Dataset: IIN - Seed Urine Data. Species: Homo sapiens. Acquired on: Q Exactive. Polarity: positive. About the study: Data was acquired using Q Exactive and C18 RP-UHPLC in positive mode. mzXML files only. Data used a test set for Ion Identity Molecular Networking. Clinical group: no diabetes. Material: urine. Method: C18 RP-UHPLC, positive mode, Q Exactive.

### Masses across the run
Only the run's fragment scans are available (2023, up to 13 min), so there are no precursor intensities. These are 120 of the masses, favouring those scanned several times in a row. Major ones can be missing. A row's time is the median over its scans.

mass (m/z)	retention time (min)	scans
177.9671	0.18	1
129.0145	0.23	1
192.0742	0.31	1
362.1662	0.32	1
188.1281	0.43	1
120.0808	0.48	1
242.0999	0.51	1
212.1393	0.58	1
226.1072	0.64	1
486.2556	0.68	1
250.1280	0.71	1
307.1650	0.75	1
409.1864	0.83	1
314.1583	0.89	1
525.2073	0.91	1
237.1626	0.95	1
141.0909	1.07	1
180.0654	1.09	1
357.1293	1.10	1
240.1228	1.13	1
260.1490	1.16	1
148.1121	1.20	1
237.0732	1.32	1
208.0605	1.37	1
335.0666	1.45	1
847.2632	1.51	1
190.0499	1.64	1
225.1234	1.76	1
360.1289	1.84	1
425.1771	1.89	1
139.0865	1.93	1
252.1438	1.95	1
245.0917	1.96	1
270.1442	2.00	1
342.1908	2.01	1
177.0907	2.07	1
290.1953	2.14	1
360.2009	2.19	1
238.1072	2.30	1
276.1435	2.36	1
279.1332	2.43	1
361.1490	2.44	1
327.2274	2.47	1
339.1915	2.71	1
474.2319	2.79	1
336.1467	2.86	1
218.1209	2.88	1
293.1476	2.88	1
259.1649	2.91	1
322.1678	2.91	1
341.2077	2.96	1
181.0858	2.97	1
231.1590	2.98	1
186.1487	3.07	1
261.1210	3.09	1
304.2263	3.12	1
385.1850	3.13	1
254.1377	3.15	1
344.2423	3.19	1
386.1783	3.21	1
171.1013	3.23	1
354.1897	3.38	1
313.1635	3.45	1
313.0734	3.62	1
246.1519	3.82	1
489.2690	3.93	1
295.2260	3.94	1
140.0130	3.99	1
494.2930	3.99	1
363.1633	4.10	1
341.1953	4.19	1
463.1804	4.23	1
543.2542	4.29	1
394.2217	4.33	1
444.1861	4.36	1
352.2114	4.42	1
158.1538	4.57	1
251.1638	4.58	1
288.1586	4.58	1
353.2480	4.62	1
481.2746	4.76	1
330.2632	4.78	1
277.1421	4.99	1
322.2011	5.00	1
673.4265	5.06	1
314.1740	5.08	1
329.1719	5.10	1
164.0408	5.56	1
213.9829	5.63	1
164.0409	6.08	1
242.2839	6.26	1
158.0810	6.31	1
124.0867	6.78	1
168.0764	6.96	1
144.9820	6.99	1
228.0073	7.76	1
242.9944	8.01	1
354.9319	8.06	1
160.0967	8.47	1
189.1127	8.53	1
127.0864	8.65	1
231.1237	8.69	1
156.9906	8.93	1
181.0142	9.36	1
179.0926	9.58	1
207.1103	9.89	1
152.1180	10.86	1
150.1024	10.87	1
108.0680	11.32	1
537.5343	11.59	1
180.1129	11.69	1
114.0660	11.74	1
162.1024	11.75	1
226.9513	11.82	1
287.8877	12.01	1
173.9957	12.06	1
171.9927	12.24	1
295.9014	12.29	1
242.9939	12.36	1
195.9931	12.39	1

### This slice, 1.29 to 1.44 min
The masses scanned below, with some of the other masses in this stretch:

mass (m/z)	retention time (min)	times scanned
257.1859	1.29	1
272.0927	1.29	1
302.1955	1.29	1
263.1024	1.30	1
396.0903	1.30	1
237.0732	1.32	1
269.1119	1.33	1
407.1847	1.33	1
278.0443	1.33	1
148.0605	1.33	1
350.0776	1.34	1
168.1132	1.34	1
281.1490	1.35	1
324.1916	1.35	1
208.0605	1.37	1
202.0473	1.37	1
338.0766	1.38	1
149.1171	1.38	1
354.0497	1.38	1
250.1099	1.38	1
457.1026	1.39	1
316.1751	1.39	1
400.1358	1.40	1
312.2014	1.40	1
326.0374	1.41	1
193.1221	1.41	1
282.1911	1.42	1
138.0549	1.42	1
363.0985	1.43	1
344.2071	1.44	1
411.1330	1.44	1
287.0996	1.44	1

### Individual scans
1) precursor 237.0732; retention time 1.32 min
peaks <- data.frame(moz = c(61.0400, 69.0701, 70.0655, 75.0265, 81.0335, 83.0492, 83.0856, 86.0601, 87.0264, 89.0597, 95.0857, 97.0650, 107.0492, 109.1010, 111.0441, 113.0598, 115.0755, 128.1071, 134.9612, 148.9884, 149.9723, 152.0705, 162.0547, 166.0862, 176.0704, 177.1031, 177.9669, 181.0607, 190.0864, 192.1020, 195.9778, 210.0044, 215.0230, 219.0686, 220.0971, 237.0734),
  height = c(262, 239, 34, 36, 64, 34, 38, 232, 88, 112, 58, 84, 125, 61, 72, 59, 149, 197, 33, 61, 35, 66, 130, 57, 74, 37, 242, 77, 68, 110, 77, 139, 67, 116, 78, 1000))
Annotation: Fragments with one fitting formula: 115.0755 C6H11O2+, 113.0598 C6H9O2+, 111.0441 C6H7O2+, 109.1010 C8H13+, 107.0492 C7H7O+, 97.0650 C6H9O+, 95.0857 C7H11+, 89.0597 C4H9O2+, 86.0601 C4H8NO+, 83.0856 C6H11+, 83.0492 C5H7O+, 81.0335 C5H5O+, 70.0655 C4H8N+, 69.0701 C5H9+. Often a marker: 89.0597 (polyethylene glycol unit); isomers are possible.

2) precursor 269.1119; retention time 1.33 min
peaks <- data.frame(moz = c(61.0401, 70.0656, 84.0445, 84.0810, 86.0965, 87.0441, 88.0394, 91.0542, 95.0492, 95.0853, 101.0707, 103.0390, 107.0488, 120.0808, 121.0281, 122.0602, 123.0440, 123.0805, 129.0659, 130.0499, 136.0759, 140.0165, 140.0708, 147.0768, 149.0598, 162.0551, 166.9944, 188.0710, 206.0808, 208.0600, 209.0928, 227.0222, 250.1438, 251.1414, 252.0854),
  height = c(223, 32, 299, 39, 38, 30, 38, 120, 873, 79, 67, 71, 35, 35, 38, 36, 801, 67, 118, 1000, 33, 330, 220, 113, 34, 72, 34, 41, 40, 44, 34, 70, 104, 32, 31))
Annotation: Likely formula C12H16N2O5 ([M+H]+, ion C12H17N2O5+). (p = 0.77).
Peak formulas, by exact mass: 208.0600 = C10H10NO4+; 188.0710 = C11H10NO2+; 162.0551 = C9H8NO2+; 147.0768 = C5H11N2O3+; 140.0708 = C7H10NO2+; 130.0499 = C5H8NO3+; 129.0659 = C5H9N2O2+; 123.0805 = C8H11O+; 123.0440 = C7H7O2+; 103.0390 = C4H7O3+; 101.0707 = C4H9N2O+; 95.0853 = C7H11+; 95.0492 = C6H7O+; 91.0542 = C7H7+; 84.0445 = C4H6NO+

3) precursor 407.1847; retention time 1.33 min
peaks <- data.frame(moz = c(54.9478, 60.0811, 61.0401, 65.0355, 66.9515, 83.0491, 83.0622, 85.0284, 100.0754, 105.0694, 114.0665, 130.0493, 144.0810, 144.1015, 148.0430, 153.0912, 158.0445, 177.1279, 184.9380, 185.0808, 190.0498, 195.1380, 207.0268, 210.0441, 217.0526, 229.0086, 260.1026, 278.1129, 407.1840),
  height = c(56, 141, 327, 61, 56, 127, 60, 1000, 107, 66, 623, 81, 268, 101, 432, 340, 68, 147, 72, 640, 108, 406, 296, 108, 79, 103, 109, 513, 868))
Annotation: Fragments with one fitting formula: 144.0810 C10H10N+, 130.0493 C5H8NO3+, 105.0694 C8H9+, 85.0284 C4H5O2+, 83.0491 C5H7O+, 60.0811 C3H10N+. Often a marker: 85.0284 (the acylcarnitine marker); isomers are possible.

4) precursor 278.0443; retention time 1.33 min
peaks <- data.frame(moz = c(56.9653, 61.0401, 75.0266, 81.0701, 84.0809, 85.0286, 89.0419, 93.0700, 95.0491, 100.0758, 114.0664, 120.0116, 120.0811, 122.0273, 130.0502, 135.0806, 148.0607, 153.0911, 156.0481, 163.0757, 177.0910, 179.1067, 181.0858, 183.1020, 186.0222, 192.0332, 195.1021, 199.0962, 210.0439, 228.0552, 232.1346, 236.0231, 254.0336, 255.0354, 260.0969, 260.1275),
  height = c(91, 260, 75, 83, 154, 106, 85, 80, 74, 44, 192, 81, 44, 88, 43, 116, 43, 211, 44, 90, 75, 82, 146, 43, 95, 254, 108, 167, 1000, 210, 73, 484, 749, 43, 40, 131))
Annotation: Fragments with one fitting formula: 95.0491 C6H7O+, 93.0700 C7H9+, 85.0286 C4H5O2+, 84.0809 C5H10N+, 81.0701 C6H9+. Often a marker: 84.0809 (lysine or pipecolate immonium); isomers are possible.

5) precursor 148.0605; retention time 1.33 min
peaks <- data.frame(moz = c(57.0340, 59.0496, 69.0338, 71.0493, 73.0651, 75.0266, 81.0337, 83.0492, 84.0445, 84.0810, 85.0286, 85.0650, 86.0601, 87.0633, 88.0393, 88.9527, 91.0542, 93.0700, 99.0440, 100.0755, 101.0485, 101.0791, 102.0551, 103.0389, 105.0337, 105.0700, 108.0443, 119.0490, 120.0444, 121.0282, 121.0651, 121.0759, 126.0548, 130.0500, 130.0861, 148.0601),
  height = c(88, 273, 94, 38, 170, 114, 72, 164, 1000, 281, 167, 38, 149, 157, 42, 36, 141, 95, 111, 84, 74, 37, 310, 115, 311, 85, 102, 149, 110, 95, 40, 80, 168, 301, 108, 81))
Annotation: Likely formula C5H9NO4 ([M+H]+, ion C5H10NO4+). This scan alone may not settle the call. (p = 0.80).
Peak formulas, by exact mass: 148.0601 = C5H10NO4+ precursor; 130.0500 = C5H8NO3+; 103.0389 = C4H7O3+; 102.0551 = C4H8NO2+; 88.0393 = C3H6NO2+; 86.0601 = C4H8NO+; 85.0286 = C4H5O2+; 84.0445 = C4H6NO+; 73.0651 = C4H9O+; 69.0338 = C4H5O+; 59.0496 = C3H7O+; 57.0340 = C3H5O+
Possible structures for C5H9NO4 [M+H]+ (probability): glutamic acid, NC(CCC(=O)O)C(=O)O: 31%; 4-Hydroxyglutamate semialdehyde, NC(CC(O)C=O)C(=O)O: 7%; O=C(O)C1NCC(O)C1O: 3%; none of these: 59%

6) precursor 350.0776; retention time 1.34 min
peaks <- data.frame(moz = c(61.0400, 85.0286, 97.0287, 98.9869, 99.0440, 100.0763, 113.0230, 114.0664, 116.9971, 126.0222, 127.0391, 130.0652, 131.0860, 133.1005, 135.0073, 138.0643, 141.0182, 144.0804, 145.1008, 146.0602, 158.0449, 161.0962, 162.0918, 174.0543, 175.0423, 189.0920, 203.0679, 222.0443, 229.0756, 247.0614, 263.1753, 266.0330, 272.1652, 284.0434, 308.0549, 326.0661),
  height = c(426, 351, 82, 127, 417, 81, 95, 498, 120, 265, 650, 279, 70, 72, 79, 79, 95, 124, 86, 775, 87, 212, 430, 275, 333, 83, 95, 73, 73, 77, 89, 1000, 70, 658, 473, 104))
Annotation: Formula candidates: C16H14F2N3O2S+, score 0.89. If C16H14F2N3O2S+: assigned ions: 308.0549 C15H12F2NO2S+, 189.0920 C12H13O2+, 174.0543 C10H8NO2+, 161.0962 C11H13O+, 145.1008 C11H13+, 144.0804 C10H10N+, 141.0182 C4H7F2OS+, 135.0073 C5H5F2S+, 133.1005 C10H13+, 130.0652 C9H8N+, 114.0664 C4H8N3O+, 113.0230 C3H7F2S+, 100.0763 C5H10NO+, 99.0440 C5H7O2+, 98.9869 C4FO2+, 97.0287 C5H5O2+, 85.0286 C4H5O2+.

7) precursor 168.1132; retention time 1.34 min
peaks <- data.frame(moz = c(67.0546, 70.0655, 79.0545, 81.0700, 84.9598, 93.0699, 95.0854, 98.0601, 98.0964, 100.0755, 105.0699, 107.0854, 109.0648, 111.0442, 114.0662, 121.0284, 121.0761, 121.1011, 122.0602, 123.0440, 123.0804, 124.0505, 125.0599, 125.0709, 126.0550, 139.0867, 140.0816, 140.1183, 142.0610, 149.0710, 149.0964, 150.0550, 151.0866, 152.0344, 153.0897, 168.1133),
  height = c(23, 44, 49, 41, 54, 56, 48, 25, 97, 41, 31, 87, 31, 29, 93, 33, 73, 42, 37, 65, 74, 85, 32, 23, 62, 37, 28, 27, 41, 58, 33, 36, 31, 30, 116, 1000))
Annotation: Likely formula C8H13N3O ([M+H]+, ion C8H14N3O+). (p = 0.85).
Peak formulas, by exact mass: 168.1133 = C8H14N3O+ precursor; 153.0897 = C7H11N3O+•; 151.0866 = C8H11N2O+; 140.1183 = C7H14N3+; 140.0816 = C6H10N3O+; 139.0867 = C7H11N2O+; 125.0709 = C6H9N2O+; 124.0505 = C5H6N3O+; 122.0602 = C7H8NO+; 121.0761 = C7H9N2+; 114.0662 = C4H8N3O+; 109.0648 = C7H9O+; 100.0755 = C5H10NO+; 98.0964 = C6H12N+; 98.0601 = C5H8NO+; 95.0854 = C7H11+; 93.0699 = C7H9+; 81.0700 = C6H9+; 79.0545 = C6H7+; 70.0655 = C4H8N+; 67.0546 = C5H7+

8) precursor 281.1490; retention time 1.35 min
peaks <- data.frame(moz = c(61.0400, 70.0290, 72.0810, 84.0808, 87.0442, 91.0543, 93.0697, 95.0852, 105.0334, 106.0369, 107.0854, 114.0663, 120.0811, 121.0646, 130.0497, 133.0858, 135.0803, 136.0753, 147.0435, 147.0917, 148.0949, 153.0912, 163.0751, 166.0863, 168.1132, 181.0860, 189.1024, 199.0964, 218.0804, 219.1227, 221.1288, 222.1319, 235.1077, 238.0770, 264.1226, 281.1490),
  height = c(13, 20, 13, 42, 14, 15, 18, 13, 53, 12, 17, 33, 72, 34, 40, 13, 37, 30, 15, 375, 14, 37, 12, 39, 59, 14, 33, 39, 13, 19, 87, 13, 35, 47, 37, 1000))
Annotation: C14H21N2O4+ fits the precursor's mass; [M+H]+ of C14H20N2O4. Structure not assigned.
Peak formulas, by exact mass: 281.1490 = C14H21N2O4+ precursor; 264.1226 = C14H18NO4+; 235.1077 = C12H15N2O3+; 221.1288 = C12H17N2O2+; 199.0964 = C10H15O4+; 189.1024 = C11H13N2O+; 166.0863 = C9H12NO2+; 153.0912 = C9H13O2+; 147.0917 = C9H11N2+; 136.0753 = C8H10NO+; 135.0803 = C9H11O+; 130.0497 = C5H8NO3+; 121.0646 = C8H9O+; 120.0811 = C8H10N+; 107.0854 = C8H11+; 105.0334 = C7H5O+; 93.0697 = C7H9+; 84.0808 = C5H10N+; 70.0290 = C3H4NO+

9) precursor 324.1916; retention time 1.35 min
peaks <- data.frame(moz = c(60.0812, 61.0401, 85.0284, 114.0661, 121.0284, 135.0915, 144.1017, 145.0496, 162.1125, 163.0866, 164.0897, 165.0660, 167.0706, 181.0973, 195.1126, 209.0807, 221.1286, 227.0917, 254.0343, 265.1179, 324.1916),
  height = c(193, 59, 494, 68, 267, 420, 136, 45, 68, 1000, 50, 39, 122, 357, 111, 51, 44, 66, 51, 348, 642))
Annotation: Ion formula probably C16H26N3O4+. (p = 0.51).
Peak formulas, by exact mass: 324.1916 = C16H26N3O4+ precursor; 265.1179 = C13H17N2O4+; 221.1286 = C12H17N2O2+; 209.0807 = C11H13O4+; 195.1126 = C10H15N2O2+; 181.0973 = C9H13N2O2+; 167.0706 = C9H11O3+; 163.0866 = C9H11N2O+; 162.1125 = C7H16NO3+; 145.0496 = C6H9O4+; 144.1017 = C7H14NO2+; 135.0915 = C8H11N2+; 121.0284 = C7H5O2+; 114.0661 = C4H8N3O+; 85.0284 = C4H5O2+; 60.0812 = C3H10N+

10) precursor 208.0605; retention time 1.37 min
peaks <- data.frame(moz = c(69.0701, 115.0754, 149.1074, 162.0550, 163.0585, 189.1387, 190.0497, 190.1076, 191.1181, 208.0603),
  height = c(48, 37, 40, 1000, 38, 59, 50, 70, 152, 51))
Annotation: Likely formula C10H9NO4 ([M+H]+, ion C10H10NO4+). (p = 0.86).
Peak formulas, by exact mass: 208.0603 = C10H10NO4+ precursor; 190.0497 = C10H8NO3+; 162.0550 = C9H8NO2+

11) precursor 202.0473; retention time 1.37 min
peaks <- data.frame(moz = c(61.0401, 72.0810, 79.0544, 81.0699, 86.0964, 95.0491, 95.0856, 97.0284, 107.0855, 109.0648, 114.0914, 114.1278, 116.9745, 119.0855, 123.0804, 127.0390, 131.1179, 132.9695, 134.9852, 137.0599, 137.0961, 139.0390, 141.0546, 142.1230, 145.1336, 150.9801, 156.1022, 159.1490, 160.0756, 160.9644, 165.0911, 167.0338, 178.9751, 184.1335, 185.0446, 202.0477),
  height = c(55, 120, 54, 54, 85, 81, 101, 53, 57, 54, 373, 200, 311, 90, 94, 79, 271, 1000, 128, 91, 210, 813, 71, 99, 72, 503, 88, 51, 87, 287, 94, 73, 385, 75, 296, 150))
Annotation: Ion formula probably C9H9NNaO3+. Another ion of the same compound would help confirm this. Some main peaks are unassigned, so the spectrum may be mixed.

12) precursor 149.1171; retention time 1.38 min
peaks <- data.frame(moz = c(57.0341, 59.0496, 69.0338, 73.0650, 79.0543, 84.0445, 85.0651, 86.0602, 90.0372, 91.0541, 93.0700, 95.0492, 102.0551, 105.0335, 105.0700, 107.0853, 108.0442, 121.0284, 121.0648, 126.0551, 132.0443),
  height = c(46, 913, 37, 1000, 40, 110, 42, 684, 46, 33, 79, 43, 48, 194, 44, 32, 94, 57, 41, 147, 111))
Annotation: Likely formula C7H16O3 ([M+H]+, ion C7H17O3+). (p = 0.97).
Peak formulas, by exact mass: 85.0651 = C5H9O+; 73.0650 = C4H9O+; 59.0496 = C3H7O+; 57.0341 = C3H5O+

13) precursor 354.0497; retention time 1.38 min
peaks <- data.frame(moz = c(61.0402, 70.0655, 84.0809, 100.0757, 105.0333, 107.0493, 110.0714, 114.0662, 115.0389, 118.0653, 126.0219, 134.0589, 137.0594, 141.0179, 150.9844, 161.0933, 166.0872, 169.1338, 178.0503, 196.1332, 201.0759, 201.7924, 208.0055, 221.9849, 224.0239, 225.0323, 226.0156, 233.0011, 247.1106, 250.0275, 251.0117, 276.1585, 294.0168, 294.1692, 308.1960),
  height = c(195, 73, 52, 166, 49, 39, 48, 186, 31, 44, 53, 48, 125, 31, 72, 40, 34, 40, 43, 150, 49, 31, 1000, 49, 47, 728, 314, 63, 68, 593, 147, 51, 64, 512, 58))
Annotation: Formula candidates: C12H12N5O6S+, score 0.33. Fragments with one fitting formula: 114.0662 C4H8N3O+, 100.0757 C5H10NO+, 84.0809 C5H10N+, 70.0655 C4H8N+.

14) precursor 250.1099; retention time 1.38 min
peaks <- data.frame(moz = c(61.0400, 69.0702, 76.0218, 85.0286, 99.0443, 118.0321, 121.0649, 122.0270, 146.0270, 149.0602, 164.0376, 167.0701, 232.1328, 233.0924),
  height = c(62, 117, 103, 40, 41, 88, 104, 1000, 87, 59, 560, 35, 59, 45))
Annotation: Likely formula C10H19NO4S ([M+H]+, ion C10H20NO4S+). (p = 0.72). Likely class: Carboxylic acids and derivatives.
Peak formulas, by exact mass: 164.0376 = C5H10NO3S+; 149.0602 = C9H9O2+; 146.0270 = C5H8NO2S+; 122.0270 = C3H8NO2S+; 121.0649 = C8H9O+; 118.0321 = C4H8NOS+; 99.0443 = C5H7O2+; 85.0286 = C4H5O2+; 76.0218 = C2H6NS+; 69.0702 = C5H9+
Possible structures for C10H19NO4S [M+H]+ (probability): N-acetylfelinine*, CC(=O)NC(CSC(C)(C)CCO)C(=O)O: 18%; none of these: 82%

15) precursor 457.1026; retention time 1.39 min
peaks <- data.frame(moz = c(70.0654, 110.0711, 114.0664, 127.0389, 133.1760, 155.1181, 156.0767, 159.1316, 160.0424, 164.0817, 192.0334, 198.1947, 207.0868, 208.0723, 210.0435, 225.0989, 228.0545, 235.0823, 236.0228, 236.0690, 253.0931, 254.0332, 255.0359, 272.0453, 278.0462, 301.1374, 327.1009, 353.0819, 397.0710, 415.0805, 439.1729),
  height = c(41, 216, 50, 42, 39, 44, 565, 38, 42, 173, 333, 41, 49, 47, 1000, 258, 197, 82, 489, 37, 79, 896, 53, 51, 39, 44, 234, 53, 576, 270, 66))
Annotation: Formula candidates: C17H21N4O9S+, score 0.10. Fragments with one fitting formula: 156.0767 C6H10N3O2+, 110.0711 C5H8N3+. Often a marker: 110.0711 (histidine immonium); isomers are possible.

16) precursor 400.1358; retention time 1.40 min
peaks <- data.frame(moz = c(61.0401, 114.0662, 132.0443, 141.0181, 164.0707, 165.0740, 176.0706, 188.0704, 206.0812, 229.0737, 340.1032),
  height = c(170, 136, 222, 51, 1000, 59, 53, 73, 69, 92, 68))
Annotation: Formula candidates: C16H22N3O9+, score 0.15. Fragments with one fitting formula: 114.0662 C4H8N3O+.

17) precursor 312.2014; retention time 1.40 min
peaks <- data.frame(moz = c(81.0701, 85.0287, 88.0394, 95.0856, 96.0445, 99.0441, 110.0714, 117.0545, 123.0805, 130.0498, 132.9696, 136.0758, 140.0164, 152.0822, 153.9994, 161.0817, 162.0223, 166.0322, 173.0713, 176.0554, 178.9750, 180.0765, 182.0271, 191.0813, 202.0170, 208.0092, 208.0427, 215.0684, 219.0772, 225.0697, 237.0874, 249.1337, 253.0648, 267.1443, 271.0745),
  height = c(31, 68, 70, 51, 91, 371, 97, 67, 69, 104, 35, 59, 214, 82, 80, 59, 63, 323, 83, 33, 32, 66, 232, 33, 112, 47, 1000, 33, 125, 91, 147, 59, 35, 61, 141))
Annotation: Fragments with one fitting formula: 99.0441 C5H7O2+, 96.0445 C5H6NO+, 95.0856 C7H11+, 88.0394 C3H6NO2+, 85.0287 C4H5O2+.

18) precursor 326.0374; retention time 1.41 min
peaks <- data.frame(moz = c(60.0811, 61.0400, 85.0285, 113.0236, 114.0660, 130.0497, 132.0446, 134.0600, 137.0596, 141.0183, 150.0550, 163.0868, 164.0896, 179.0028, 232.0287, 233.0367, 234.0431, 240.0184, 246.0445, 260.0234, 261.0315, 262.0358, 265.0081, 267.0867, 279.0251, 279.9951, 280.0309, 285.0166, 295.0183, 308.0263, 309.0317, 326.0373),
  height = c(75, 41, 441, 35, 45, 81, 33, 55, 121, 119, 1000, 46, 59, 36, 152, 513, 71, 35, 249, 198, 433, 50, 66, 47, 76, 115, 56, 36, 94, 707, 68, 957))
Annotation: Likely Urothion, CSc1c(C(O)CO)sc2nc3nc(N)[nH]c(=O)c3nc12 (C11H11N5O3S2, [M+H]+). (p = 0.76).
Peak formulas, by exact mass: 326.0373 = C11H12N5O3S2+ precursor; 308.0263 = C11H10N5O2S2+; 280.0309 = C10H10N5OS2+; 279.9951 = C9H6N5O2S2+; 261.0315 = C10H7N5O2S+•; 260.0234 = C10H6N5O2S+; 246.0445 = C10H8N5OS+; 232.0287 = C9H6N5OS+; 163.0868 = C9H11N2O+; 150.0550 = C8H8NO2+; 137.0596 = C8H9O2+; 134.0600 = C8H8NO+; 130.0497 = C5H8NO3+; 114.0660 = C4H8N3O+; 85.0285 = C4H5O2+
Possible structures for C11H11N5O3S2 [M+H]+ (probability): Urothion, CSc1c(C(O)CO)sc2nc3nc(N)[nH]c(=O)c3nc12: 76%; none of these: 24%

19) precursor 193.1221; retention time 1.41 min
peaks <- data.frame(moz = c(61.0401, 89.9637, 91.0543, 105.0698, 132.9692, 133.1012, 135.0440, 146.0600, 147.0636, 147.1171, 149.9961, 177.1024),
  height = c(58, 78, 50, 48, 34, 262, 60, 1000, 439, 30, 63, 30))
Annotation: Likely formula C12H16O2 ([M+H]+, ion C12H17O2+). Some main peaks are unassigned, so the spectrum may be mixed.

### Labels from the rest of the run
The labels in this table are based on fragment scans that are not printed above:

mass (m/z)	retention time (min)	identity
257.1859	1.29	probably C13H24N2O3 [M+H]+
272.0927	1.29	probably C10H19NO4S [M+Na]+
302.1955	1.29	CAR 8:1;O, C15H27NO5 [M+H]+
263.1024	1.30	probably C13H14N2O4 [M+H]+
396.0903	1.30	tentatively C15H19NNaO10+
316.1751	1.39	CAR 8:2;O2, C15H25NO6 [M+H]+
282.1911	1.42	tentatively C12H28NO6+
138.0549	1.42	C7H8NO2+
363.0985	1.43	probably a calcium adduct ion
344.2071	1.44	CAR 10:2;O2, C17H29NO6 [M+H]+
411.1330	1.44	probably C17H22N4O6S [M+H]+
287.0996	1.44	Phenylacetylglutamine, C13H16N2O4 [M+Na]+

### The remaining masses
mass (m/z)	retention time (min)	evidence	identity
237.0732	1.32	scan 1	unknown
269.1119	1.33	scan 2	probably C12H16N2O5 [M+H]+
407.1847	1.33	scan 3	unknown
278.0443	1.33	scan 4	unknown
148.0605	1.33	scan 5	probably C5H9NO4 [M+H]+
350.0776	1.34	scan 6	unknown
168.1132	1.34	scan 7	probably C8H13N3O [M+H]+
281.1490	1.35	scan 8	probably C14H20N2O4 [M+H]+
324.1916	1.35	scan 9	tentatively C16H26N3O4+
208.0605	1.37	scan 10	probably C10H9NO4 [M+H]+
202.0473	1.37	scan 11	tentatively C9H9NNaO3+ (the spectrum may be mixed)
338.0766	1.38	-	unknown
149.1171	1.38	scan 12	probably C7H16O3 [M+H]+
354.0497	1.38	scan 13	unknown
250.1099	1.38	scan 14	probably C10H19NO4S [M+H]+
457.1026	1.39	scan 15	unknown
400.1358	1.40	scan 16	unknown
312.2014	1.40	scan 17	unknown
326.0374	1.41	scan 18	likely Urothion, C11H11N5O3S2 [M+H]+
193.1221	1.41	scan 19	probably C12H16O2 [M+H]+ (the spectrum may be mixed)